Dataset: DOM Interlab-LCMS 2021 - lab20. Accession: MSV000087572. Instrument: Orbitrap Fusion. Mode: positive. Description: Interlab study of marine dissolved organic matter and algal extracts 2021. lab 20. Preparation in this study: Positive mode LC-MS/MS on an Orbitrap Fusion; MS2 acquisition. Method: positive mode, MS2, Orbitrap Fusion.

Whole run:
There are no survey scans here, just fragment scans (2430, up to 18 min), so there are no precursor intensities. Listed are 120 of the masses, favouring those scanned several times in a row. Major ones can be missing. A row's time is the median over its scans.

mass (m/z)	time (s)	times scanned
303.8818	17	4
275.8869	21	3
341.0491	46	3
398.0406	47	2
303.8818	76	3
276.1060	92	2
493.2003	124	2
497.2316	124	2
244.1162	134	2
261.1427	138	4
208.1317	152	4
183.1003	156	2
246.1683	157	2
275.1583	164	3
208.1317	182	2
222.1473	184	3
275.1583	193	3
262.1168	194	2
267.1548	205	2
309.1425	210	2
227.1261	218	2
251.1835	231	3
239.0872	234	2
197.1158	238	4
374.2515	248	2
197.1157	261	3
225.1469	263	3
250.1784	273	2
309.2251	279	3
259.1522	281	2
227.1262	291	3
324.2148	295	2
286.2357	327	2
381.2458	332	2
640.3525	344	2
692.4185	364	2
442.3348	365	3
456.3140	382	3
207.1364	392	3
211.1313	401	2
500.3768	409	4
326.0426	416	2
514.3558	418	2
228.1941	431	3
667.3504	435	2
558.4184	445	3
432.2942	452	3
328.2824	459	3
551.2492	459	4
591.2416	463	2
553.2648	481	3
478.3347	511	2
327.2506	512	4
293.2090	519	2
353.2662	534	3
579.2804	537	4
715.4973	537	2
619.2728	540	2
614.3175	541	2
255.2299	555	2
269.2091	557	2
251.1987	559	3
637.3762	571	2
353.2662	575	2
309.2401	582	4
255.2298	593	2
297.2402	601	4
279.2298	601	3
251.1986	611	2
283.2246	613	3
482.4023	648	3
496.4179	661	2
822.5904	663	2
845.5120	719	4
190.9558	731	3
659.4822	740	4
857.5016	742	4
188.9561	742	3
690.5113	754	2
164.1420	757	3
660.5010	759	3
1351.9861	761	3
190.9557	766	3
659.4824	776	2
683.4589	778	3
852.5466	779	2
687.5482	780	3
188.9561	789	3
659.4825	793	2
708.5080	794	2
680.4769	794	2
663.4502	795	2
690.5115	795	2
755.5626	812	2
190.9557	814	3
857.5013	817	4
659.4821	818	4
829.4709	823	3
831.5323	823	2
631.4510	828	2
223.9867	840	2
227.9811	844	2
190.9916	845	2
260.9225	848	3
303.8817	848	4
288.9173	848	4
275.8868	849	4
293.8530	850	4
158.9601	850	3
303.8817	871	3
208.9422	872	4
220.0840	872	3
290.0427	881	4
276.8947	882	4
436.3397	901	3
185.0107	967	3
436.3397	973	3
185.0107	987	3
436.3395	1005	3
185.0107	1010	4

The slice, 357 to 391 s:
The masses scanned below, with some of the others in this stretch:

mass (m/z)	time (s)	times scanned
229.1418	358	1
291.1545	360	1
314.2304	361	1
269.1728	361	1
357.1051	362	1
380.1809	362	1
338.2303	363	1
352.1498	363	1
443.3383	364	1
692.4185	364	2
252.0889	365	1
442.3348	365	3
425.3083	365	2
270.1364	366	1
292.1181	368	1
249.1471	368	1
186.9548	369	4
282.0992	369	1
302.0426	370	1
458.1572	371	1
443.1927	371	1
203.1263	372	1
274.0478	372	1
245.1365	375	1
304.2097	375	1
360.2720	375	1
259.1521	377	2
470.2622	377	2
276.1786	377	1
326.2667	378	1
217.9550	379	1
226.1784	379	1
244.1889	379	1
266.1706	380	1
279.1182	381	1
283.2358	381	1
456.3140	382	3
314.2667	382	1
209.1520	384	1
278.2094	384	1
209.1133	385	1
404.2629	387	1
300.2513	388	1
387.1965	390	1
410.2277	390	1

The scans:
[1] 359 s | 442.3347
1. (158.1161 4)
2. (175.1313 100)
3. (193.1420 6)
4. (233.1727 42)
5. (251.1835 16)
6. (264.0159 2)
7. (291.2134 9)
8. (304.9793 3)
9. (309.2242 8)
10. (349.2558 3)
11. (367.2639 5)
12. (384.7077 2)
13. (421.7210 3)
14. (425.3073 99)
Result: C21H48NO8+; most likely C21H44O8 as [M+NH4]+. No structure assigned. Estimated probability 0.90.
Peak assignments:
- m/z 425.3073 C21H45O8+ (NH3 lost)
- m/z 309.2242 C15H33O6+
- m/z 251.1835 C12H27O5+
- m/z 233.1727 C12H25O4+
- m/z 193.1420 C9H21O4+
- m/z 175.1313 C9H19O3+
- m/z 158.1161 C8H16NO2+

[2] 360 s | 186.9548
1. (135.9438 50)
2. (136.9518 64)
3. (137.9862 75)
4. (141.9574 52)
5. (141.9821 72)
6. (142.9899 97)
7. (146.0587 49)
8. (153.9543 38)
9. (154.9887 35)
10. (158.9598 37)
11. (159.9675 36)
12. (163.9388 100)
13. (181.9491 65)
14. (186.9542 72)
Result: Likely inorganic or metal-containing ion. Estimated probability 0.80.

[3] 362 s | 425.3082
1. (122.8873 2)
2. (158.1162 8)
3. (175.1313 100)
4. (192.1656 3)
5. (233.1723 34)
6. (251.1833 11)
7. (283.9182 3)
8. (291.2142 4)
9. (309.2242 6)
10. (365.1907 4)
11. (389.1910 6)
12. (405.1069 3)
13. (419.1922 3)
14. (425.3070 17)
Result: Appears at about the same time as scan 1, and the two masses fit one molecule, C21H44O8, as [M+NH4]+ there and [M+H]+ here. That would make the ion C21H45O8+.
Peak assignments:
- m/z 425.3070 C21H45O8+ precursor
- m/z 309.2242 C15H33O6+
- m/z 291.2142 C15H31O5+
- m/z 251.1833 C12H27O5+
- m/z 233.1723 C12H25O4+
- m/z 175.1313 C9H19O3+

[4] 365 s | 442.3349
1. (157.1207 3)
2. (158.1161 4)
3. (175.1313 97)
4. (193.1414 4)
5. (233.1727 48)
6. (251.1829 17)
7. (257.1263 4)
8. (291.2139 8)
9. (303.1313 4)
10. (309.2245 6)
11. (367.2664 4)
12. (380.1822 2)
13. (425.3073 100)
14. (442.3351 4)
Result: C21H48NO8+; most likely C21H44O8 as [M+NH4]+. No structure assigned. Estimated probability 0.90.
Peak assignments:
- m/z 442.3351 C21H48NO8+ precursor
- m/z 425.3073 C21H45O8+ (NH3 lost)
- m/z 367.2664 C18H39O7+ (C3H9NO lost)
- m/z 309.2245 C15H33O6+
- m/z 251.1829 C12H27O5+
- m/z 233.1727 C12H25O4+
- m/z 193.1414 C9H21O4+
- m/z 175.1313 C9H19O3+

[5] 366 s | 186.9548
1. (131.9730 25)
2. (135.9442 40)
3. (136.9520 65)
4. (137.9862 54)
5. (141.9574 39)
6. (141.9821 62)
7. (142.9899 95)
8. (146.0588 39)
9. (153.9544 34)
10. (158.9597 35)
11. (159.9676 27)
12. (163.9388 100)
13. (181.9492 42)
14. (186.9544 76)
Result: Likely inorganic or metal-containing ion. Estimated probability 0.80.

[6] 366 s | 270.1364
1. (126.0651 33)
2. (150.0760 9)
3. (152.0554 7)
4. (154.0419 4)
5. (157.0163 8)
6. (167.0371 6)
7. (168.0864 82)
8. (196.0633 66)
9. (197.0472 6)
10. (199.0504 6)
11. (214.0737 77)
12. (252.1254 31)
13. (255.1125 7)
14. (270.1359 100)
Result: C11H20N5OS+; most likely C11H19N5OS as [M+H]+. No structure assigned. Estimated probability 0.99.
Structure candidates for C11H19N5OS [M+H]+, most likely first:
- CS(=O)c1nc(NC2CC2)nc(NC(C)(C)C)n1 0.49
- none of these 0.51
Peak assignments:
- m/z 270.1359 C11H20N5OS+ precursor
- m/z 252.1254 C11H18N5S+ (H2O lost)
- m/z 214.0737 C7H12N5OS+ (C4H8 lost)
- m/z 197.0472 C7H9N4OS+ (C4H11N lost)
- m/z 196.0633 C7H10N5S+ (C4H10O lost)
- m/z 168.0864 C6H10N5O+
- m/z 167.0371 C6H7N4S+
- m/z 157.0163 C4H5N4OS+
- m/z 154.0419 C6H8N3S+
- m/z 152.0554 C5H6N5O+
- m/z 150.0760 C6H8N5+
- m/z 126.0651 C5H8N3O+

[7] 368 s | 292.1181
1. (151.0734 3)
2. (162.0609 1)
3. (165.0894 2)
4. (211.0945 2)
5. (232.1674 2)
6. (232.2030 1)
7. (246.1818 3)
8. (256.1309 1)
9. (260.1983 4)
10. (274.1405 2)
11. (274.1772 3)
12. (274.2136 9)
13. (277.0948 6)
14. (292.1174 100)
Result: Appears at about the same time as scan 6, and the two masses fit one molecule, C11H19N5OS, as [M+H]+ there and [M+Na]+ here. That would make the ion C11H19N5NaOS+.

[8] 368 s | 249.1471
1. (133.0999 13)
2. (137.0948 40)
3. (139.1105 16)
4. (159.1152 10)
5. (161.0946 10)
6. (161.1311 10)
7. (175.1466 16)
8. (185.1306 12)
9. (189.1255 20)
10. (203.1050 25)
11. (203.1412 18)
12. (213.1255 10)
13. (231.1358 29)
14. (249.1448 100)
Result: Composition C15H21O3+; not identified further. Estimated probability 1.00.
Peak assignments:
- m/z 249.1448 C15H21O3+ precursor
- m/z 231.1358 C15H19O2+ (H2O lost)
- m/z 213.1255 C15H17O+ (2 H2O lost)
- m/z 203.1412 C14H19O+ (CH2O2 lost)
- m/z 203.1050 C13H15O2+ (C2H6O lost)
- m/z 189.1255 C13H17O+ (C2H4O2 lost)
- m/z 185.1306 C14H17+ (CH2O2 + H2O lost)
- m/z 175.1466 C13H19+ (C2H2O3 lost)
- m/z 161.1311 C12H17+ (C3H4O3 lost)
- m/z 161.0946 C11H13O+ (C4H8O2 lost)
- m/z 159.1152 C12H15+ (C3H6O3 lost)
- m/z 139.1105 C9H15O+
- m/z 137.0948 C9H13O+
- m/z 133.0999 C10H13+

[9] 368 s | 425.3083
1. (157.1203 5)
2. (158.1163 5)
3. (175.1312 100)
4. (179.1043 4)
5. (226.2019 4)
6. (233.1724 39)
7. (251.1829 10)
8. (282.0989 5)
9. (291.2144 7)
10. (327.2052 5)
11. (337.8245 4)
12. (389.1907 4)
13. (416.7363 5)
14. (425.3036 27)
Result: Comes out with scan 1, and the two masses fit one molecule, C21H44O8, as [M+NH4]+ there and [M+H]+ here. The ion is then C21H45O8+.
Peak assignments:
- m/z 425.3036 C21H45O8+ precursor
- m/z 291.2144 C15H31O5+
- m/z 251.1829 C12H27O5+
- m/z 233.1724 C12H25O4+
- m/z 179.1043 C11H15O2+
- m/z 175.1312 C9H19O3+
- m/z 157.1203 C9H17O2+

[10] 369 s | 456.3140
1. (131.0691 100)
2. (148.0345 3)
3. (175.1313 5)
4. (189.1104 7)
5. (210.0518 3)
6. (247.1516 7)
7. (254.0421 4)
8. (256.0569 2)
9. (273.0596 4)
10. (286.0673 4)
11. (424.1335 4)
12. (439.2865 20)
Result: C21H46NO9+; most likely C21H42O9 as [M+NH4]+. No structure assigned. Estimated probability 0.82.
Structure candidates for C21H42O9 [M+NH4]+, most likely first:
- CC(O)COC(C)COC(C)COC(C)COC(C)COC(C)COC(C)C(=O)O (in silico) 0.19
- CC(O)COC(C)COC(C)COC(C)COC(C)COC(C)COCCC(=O)O 0.04
- none of these 0.77
Peak assignments:
- m/z 439.2865 C21H43O9+ (NH3 lost)
- m/z 247.1516 C12H23O5+
- m/z 189.1104 C9H17O4+
- m/z 175.1313 C9H19O3+
- m/z 131.0691 C6H11O3+

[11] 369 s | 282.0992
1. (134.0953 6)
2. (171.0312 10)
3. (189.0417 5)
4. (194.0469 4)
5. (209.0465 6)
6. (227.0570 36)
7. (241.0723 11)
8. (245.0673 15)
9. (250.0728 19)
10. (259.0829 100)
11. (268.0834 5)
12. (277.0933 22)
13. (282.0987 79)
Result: Likely metal adduct ion. Estimated probability 0.72.

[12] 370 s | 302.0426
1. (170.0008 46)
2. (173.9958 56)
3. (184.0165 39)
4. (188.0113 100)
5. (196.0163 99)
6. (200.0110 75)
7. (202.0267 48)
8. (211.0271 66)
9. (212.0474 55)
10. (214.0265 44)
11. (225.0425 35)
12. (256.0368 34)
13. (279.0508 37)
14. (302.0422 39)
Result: Losses from the precursor: CH2O2 to 256.0368, C5H8O4 to 170.0008.

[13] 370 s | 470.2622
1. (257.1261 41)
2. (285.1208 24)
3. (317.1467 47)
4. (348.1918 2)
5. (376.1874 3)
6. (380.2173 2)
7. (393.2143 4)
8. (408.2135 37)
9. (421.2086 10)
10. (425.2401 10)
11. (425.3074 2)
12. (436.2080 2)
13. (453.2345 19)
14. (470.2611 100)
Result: Composition C26H36N3O5+; not identified further. Estimated probability 0.92.
Peak assignments:
- m/z 470.2611 C26H36N3O5+ precursor
- m/z 453.2345 C26H33N2O5+ (NH3 lost)
- m/z 425.2401 C25H33N2O4+ (CH3NO lost)
- m/z 421.2086 C25H29N2O4+
- m/z 408.2135 C25H30NO4+ (CH6N2O lost)
- m/z 393.2143 C24H29N2O3+ (C2H7NO2 lost)
- m/z 376.1874 C24H26NO3+
- m/z 317.1467 C17H21N2O4+
- m/z 285.1208 C16H17N2O3+
- m/z 257.1261 C15H17N2O2+

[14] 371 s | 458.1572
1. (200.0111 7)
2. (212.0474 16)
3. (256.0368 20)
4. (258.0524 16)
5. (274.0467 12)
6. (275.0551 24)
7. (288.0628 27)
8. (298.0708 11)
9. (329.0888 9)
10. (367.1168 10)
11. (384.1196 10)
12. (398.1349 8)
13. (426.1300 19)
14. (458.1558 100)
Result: Losses from the precursor: CH4O to 426.1300, C2H4O2 to 398.1349.

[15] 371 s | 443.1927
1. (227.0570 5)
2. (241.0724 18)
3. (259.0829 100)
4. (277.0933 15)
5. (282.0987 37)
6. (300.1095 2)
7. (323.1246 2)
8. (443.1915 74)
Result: Formula candidates: C23H33NaO5P+ 0.17.

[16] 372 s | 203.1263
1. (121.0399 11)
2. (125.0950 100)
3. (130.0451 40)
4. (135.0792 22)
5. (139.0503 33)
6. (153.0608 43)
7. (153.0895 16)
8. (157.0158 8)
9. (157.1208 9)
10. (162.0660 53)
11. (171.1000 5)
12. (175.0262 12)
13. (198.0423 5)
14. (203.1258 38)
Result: Tentative composition C10H19O4+. This spectrum alone may not be enough to confirm it. Much of the strong signal is not assigned to this ion.

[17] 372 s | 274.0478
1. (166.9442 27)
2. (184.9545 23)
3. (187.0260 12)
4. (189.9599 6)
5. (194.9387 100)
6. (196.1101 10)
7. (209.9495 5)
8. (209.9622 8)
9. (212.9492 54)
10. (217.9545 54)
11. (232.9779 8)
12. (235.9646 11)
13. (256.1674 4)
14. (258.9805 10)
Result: Likely inorganic or metal-containing ion. Estimated probability 0.65.

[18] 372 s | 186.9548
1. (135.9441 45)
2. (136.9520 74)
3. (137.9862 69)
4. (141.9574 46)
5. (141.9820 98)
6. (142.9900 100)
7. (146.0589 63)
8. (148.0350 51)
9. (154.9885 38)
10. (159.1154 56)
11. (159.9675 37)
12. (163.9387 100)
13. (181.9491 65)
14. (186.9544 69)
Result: Likely inorganic or metal-containing ion. Estimated probability 0.80.

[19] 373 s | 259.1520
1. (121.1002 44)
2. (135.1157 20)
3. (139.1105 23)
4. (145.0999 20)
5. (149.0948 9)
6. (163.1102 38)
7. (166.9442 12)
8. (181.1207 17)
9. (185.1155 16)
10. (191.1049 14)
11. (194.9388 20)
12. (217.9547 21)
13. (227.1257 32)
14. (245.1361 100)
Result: C13H23O5+; most likely C13H22O5 as [M+H]+. No structure assigned. Estimated probability 0.91.
Peak assignments:
- m/z 245.1361 C12H21O5+ (CH2 lost)
- m/z 227.1257 C12H19O4+ (CH4O lost)
- m/z 191.1049 C12H15O2+
- m/z 185.1155 C10H17O3+ (C3H6O2 lost)
- m/z 181.1207 C11H17O2+ (C2H6O3 lost)
- m/z 163.1102 C11H15O+
- m/z 149.0948 C10H13O+
- m/z 145.0999 C11H13+
- m/z 139.1105 C9H15O+
- m/z 135.1157 C10H15+
- m/z 121.1002 C9H13+

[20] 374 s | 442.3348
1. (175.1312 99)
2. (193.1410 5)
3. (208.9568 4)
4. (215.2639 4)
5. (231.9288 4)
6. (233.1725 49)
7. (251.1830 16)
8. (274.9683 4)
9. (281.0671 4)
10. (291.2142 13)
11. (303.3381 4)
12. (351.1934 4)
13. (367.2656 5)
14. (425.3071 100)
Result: C21H48NO8+; most likely C21H44O8 as [M+NH4]+. No structure assigned. Estimated probability 0.89. Likely class: Organooxygen compounds.
Peak assignments:
- m/z 425.3071 C21H45O8+ (NH3 lost)
- m/z 367.2656 C18H39O7+ (C3H9NO lost)
- m/z 251.1830 C12H27O5+
- m/z 233.1725 C12H25O4+
- m/z 193.1410 C9H21O4+
- m/z 175.1312 C9H19O3+

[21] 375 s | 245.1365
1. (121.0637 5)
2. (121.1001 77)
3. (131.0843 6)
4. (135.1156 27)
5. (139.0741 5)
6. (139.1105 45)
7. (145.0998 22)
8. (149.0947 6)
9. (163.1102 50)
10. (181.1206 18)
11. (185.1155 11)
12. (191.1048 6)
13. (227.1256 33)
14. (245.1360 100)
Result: Composition C12H21O5+; not identified further. Estimated probability 1.00.
Peak assignments:
- m/z 245.1360 C12H21O5+ precursor
- m/z 227.1256 C12H19O4+ (H2O lost)
- m/z 191.1048 C12H15O2+ (3 H2O lost)
- m/z 185.1155 C10H17O3+ (C2H4O2 lost)
- m/z 181.1206 C11H17O2+ (CH2O2 + H2O lost)
- m/z 163.1102 C11H15O+
- m/z 149.0947 C10H13O+
- m/z 145.0998 C11H13+
- m/z 139.1105 C9H15O+
- m/z 139.0741 C8H11O2+
- m/z 135.1156 C10H15+
- m/z 131.0843 C10H11+
- m/z 121.1001 C9H13+
- m/z 121.0637 C8H9O+

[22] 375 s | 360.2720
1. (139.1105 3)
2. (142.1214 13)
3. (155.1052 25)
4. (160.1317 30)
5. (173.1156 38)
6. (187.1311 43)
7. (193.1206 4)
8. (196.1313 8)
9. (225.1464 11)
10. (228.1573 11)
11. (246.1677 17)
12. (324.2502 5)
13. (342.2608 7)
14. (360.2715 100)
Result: C19H38NO5+; most likely C19H37NO5 as [M+H]+. No structure assigned. Estimated probability 0.87.
Peak assignments:
- m/z 360.2715 C19H38NO5+ precursor
- m/z 342.2608 C19H36NO4+ (H2O lost)
- m/z 324.2502 C19H34NO3+ (2 H2O lost)
- m/z 246.1677 C12H24NO4+
- m/z 228.1573 C12H22NO3+
- m/z 196.1313 C11H18NO2+
- m/z 193.1206 C12H17O2+
- m/z 187.1311 C10H19O3+
- m/z 173.1156 C9H17O3+
- m/z 160.1317 C8H18NO2+
- m/z 155.1052 C9H15O2+
- m/z 142.1214 C8H16NO+
- m/z 139.1105 C9H15O+

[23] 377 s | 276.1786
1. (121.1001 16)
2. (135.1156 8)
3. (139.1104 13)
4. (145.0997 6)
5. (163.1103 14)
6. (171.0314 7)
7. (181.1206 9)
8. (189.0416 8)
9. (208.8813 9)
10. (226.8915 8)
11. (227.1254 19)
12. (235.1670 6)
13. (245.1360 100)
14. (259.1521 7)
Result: Elutes with scan 19, and the two masses fit one molecule, C13H22O5, as [M+H]+ there and [M+NH4]+ here. So this ion is probably C13H26NO5+.
Peak assignments:
- m/z 259.1521 C13H23O5+ (NH3 lost)
- m/z 245.1360 C12H21O5+ (CH5N lost)
- m/z 227.1254 C12H19O4+
- m/z 181.1206 C11H17O2+
- m/z 163.1103 C11H15O+
- m/z 145.0997 C11H13+
- m/z 139.1104 C9H15O+
- m/z 135.1156 C10H15+
- m/z 121.1001 C9H13+

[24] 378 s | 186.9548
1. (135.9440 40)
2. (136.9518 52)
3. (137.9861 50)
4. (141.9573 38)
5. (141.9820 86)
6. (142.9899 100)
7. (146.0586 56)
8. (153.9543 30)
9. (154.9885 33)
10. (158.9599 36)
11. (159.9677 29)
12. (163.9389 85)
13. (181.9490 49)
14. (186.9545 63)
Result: Likely inorganic or metal-containing ion. Estimated probability 0.80.

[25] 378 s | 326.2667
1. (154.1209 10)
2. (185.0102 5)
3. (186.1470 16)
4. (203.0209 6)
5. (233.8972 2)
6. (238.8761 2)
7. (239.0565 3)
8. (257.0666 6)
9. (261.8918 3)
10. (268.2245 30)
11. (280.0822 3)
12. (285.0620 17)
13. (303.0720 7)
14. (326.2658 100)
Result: Tentative composition C19H36NO3+. A better scan would help confirm this. Estimated probability 0.84.
Peak assignments:
- m/z 326.2658 C19H36NO3+ precursor
- m/z 268.2245 C16H30NO2+ (C3H6O lost)
- m/z 186.1470 C10H20NO2+
- m/z 154.1209 C9H16NO+

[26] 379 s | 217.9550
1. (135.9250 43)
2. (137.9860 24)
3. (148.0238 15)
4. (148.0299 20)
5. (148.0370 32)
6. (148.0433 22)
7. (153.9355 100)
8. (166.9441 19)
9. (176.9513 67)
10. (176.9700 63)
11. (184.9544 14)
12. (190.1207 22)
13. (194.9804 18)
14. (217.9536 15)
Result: Likely inorganic or metal-containing ion. Estimated probability 0.80.

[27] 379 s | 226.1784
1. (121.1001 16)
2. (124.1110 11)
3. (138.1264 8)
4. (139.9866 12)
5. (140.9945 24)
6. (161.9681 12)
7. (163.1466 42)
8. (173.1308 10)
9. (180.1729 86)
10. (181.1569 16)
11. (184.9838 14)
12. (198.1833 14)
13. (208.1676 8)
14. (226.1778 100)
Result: Composition C13H24NO2+; not identified further. Estimated probability 1.00.
Peak assignments:
- m/z 226.1778 C13H24NO2+ precursor
- m/z 208.1676 C13H22NO+ (H2O lost)
- m/z 198.1833 C12H24NO+ (CO lost)
- m/z 181.1569 C12H21O+ (CH3NO lost)
- m/z 180.1729 C12H22N+ (CH2O2 lost)
- m/z 173.1308 C13H17+ (2 H2O + NH3 lost)
- m/z 163.1466 C12H19+ (CH5NO2 lost)
- m/z 138.1264 C9H16N+ (C4H8O2 lost)
- m/z 124.1110 C8H14N+
- m/z 121.1001 C9H13+

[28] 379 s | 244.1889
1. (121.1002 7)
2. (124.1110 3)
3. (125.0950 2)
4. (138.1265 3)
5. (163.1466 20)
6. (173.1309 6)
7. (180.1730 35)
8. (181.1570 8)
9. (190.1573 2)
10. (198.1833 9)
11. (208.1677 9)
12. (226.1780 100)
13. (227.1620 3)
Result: C13H26NO3+; most likely C13H25NO3 as [M+H]+. No structure assigned. Estimated probability 0.96. Likely class: Fatty Acyls.
Structure candidates for C13H25NO3 [M+H]+, most likely first:
- 13-amino-13-oxotridecanoic acid, NC(=O)CCCCCCCCCCCC(=O)O (in silico) 0.21
- none of these 0.79
Peak assignments:
- m/z 226.1780 C13H24NO2+ (H2O lost)
- m/z 208.1677 C13H22NO+ (2 H2O lost)
- m/z 198.1833 C12H24NO+ (CH2O2 lost)
- m/z 181.1570 C12H21O+ (CH5NO2 lost)
- m/z 180.1730 C12H22N+ (CH2O2 + H2O lost)
- m/z 173.1309 C13H17+
- m/z 163.1466 C12H19+
- m/z 121.1002 C9H13+

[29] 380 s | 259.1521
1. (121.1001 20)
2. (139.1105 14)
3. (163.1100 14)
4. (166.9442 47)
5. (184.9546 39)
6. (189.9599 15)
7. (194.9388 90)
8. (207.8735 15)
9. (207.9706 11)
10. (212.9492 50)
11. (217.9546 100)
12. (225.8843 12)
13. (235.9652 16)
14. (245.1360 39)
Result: Composition C13H23O5+; not identified further. A better scan would help confirm this. Much of the strong signal is not assigned to this ion.

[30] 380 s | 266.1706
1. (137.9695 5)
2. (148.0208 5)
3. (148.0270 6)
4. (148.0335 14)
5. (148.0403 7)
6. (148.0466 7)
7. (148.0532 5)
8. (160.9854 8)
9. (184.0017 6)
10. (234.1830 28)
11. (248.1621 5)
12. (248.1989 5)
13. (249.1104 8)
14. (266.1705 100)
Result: Appears at about the same time as scan 28, and the two masses fit one molecule, C13H25NO3, as [M+H]+ there and [M+Na]+ here. That would make the ion C13H25NNaO3+.

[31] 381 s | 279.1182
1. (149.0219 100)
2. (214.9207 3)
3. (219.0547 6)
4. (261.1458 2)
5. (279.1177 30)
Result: Tentative composition C13H20NaO5+. This ion alone may not settle the call. Estimated probability 0.81.
Peak assignments:
- m/z 279.1177 C13H20NaO5+ precursor
- m/z 149.0219 C8H5O3+

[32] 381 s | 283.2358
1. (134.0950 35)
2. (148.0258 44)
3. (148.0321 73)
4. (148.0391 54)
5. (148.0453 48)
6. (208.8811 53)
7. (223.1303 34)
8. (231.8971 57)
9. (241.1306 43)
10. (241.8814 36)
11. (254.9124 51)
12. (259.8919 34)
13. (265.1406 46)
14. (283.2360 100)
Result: Not annotated.

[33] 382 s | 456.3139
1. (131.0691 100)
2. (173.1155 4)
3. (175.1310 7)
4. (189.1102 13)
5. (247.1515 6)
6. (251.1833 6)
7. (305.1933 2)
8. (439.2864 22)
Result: C21H46NO9+; most likely C21H42O9 as [M+NH4]+. No structure assigned. Estimated probability 0.84.
Structure candidates for C21H42O9 [M+NH4]+, most likely first:
- CC(O)COC(C)COC(C)COC(C)COC(C)COC(C)COC(C)C(=O)O (in silico) 0.19
- CC(O)COC(C)COC(C)COC(C)COC(C)COC(C)COCCC(=O)O 0.04
- none of these 0.77
Peak assignments:
- m/z 439.2864 C21H43O9+ (NH3 lost)
- m/z 251.1833 C12H27O5+
- m/z 247.1515 C12H23O5+
- m/z 189.1102 C9H17O4+
- m/z 175.1310 C9H19O3+
- m/z 131.0691 C6H11O3+

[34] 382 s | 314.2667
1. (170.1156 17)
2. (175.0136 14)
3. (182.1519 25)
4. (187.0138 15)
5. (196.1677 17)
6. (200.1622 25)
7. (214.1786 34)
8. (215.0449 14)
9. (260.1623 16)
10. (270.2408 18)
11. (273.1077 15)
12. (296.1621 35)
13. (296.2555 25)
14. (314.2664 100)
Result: Tentative composition C18H36NO3+.

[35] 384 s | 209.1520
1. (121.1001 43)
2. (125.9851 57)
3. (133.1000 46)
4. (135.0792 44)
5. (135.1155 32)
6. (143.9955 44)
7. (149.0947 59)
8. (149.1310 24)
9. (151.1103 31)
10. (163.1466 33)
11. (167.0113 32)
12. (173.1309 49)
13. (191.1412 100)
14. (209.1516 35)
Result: C13H21O2+; most likely C13H20O2 as [M+H]+. No structure assigned. Estimated probability 0.92.
Peak assignments:
- m/z 209.1516 C13H21O2+ precursor
- m/z 191.1412 C13H19O+ (H2O lost)
- m/z 173.1309 C13H17+ (2 H2O lost)
- m/z 163.1466 C12H19+ (CH2O2 lost)
- m/z 151.1103 C10H15O+ (C3H6O lost)
- m/z 149.1310 C11H17+ (C2H4O2 lost)
- m/z 149.0947 C10H13O+ (C3H8O lost)
- m/z 135.1155 C10H15+ (C3H6O2 lost)
- m/z 135.0792 C9H11O+ (C4H10O lost)
- m/z 133.1000 C10H13+ (C3H8O2 lost)
- m/z 121.1001 C9H13+ (C4H8O2 lost)

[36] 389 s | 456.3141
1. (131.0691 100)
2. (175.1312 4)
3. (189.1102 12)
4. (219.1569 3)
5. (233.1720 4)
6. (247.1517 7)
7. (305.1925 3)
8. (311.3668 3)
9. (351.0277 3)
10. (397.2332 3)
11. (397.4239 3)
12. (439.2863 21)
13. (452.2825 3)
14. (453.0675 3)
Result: C21H46NO9+; most likely C21H42O9 as [M+NH4]+. No structure assigned. Estimated probability 0.83.
Structure candidates for C21H42O9 [M+NH4]+, most likely first:
- CC(O)COC(C)COC(C)COC(C)COC(C)COC(C)COC(C)C(=O)O (in silico) 0.19
- CC(O)COC(C)COC(C)COC(C)COC(C)COC(C)COCCC(=O)O 0.04
- none of these 0.77
Peak assignments:
- m/z 439.2863 C21H43O9+ (NH3 lost)
- m/z 247.1517 C12H23O5+
- m/z 233.1720 C12H25O4+
- m/z 189.1102 C9H17O4+
- m/z 175.1312 C9H19O3+
- m/z 131.0691 C6H11O3+

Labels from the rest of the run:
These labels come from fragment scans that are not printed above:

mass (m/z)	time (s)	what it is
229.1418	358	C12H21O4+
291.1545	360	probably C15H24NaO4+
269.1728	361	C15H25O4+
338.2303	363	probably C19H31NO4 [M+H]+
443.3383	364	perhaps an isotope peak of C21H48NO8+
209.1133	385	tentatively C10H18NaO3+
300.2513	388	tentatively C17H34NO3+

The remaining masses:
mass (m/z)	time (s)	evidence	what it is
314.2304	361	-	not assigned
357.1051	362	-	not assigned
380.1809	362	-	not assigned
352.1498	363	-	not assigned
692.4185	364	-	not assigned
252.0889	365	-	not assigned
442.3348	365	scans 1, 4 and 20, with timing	probably [M+NH4]+ of the molecule that gives 425.3083 (C21H44O8)
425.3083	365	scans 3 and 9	probably C21H44O8 [M+H]+
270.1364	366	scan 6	probably C11H19N5OS [M+H]+
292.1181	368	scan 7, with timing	probably [M+Na]+ of the molecule that gives 270.1364 (C11H19N5OS)
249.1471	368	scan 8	C15H21O3+
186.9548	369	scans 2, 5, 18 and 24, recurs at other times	probably an inorganic or metal-containing ion (perhaps background, or a peak's tail)
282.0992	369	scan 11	probably a metal adduct ion
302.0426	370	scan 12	not assigned
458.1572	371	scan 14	not assigned
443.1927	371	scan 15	not assigned
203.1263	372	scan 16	tentatively C10H19O4+ (the spectrum may be mixed)
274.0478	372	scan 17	probably an inorganic or metal-containing ion
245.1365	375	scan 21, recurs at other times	C12H21O5+ (perhaps background, or a peak's tail)
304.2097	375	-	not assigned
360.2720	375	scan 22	probably C19H37NO5 [M+H]+
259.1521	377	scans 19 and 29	probably C13H22O5 [M+H]+
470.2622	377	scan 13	C26H36N3O5+
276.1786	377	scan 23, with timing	probably [M+NH4]+ of the molecule that gives 259.1521 (C13H22O5)
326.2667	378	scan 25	tentatively C19H36NO3+
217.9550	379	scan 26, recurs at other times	probably an inorganic or metal-containing ion (perhaps background, or a peak's tail)
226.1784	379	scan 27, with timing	probably [M+H-H2O]+ of the molecule that gives 244.1889 (C13H25NO3)
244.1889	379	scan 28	probably C13H25NO3 [M+H]+
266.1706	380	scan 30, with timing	probably [M+Na]+ of the molecule that gives 244.1889 (C13H25NO3)
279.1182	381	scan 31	tentatively C13H20NaO5+
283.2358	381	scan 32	not assigned
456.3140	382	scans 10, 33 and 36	probably C21H42O9 [M+NH4]+
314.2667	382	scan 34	tentatively C18H36NO3+
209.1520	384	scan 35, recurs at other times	probably C13H20O2 [M+H]+ (perhaps background, or a peak's tail)
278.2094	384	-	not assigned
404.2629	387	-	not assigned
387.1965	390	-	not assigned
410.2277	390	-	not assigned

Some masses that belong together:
- At 365 s, 2 masses probably come from one molecule, C21H44O8: 425.3083 [M+H]+ and 442.3348 [M+NH4]+.
- At 366 s, 2 masses probably come from one molecule, C11H19N5OS: 270.1364 [M+H]+ and 292.1181 [M+Na]+.
- At 377 s, 2 masses probably come from one molecule, C13H22O5: 259.1521 [M+H]+ and 276.1786 [M+NH4]+.
- At 379 s, 3 masses probably come from one molecule, C13H25NO3: 244.1889 [M+H]+, 266.1706 [M+Na]+ and 226.1784 [M+H-H2O]+.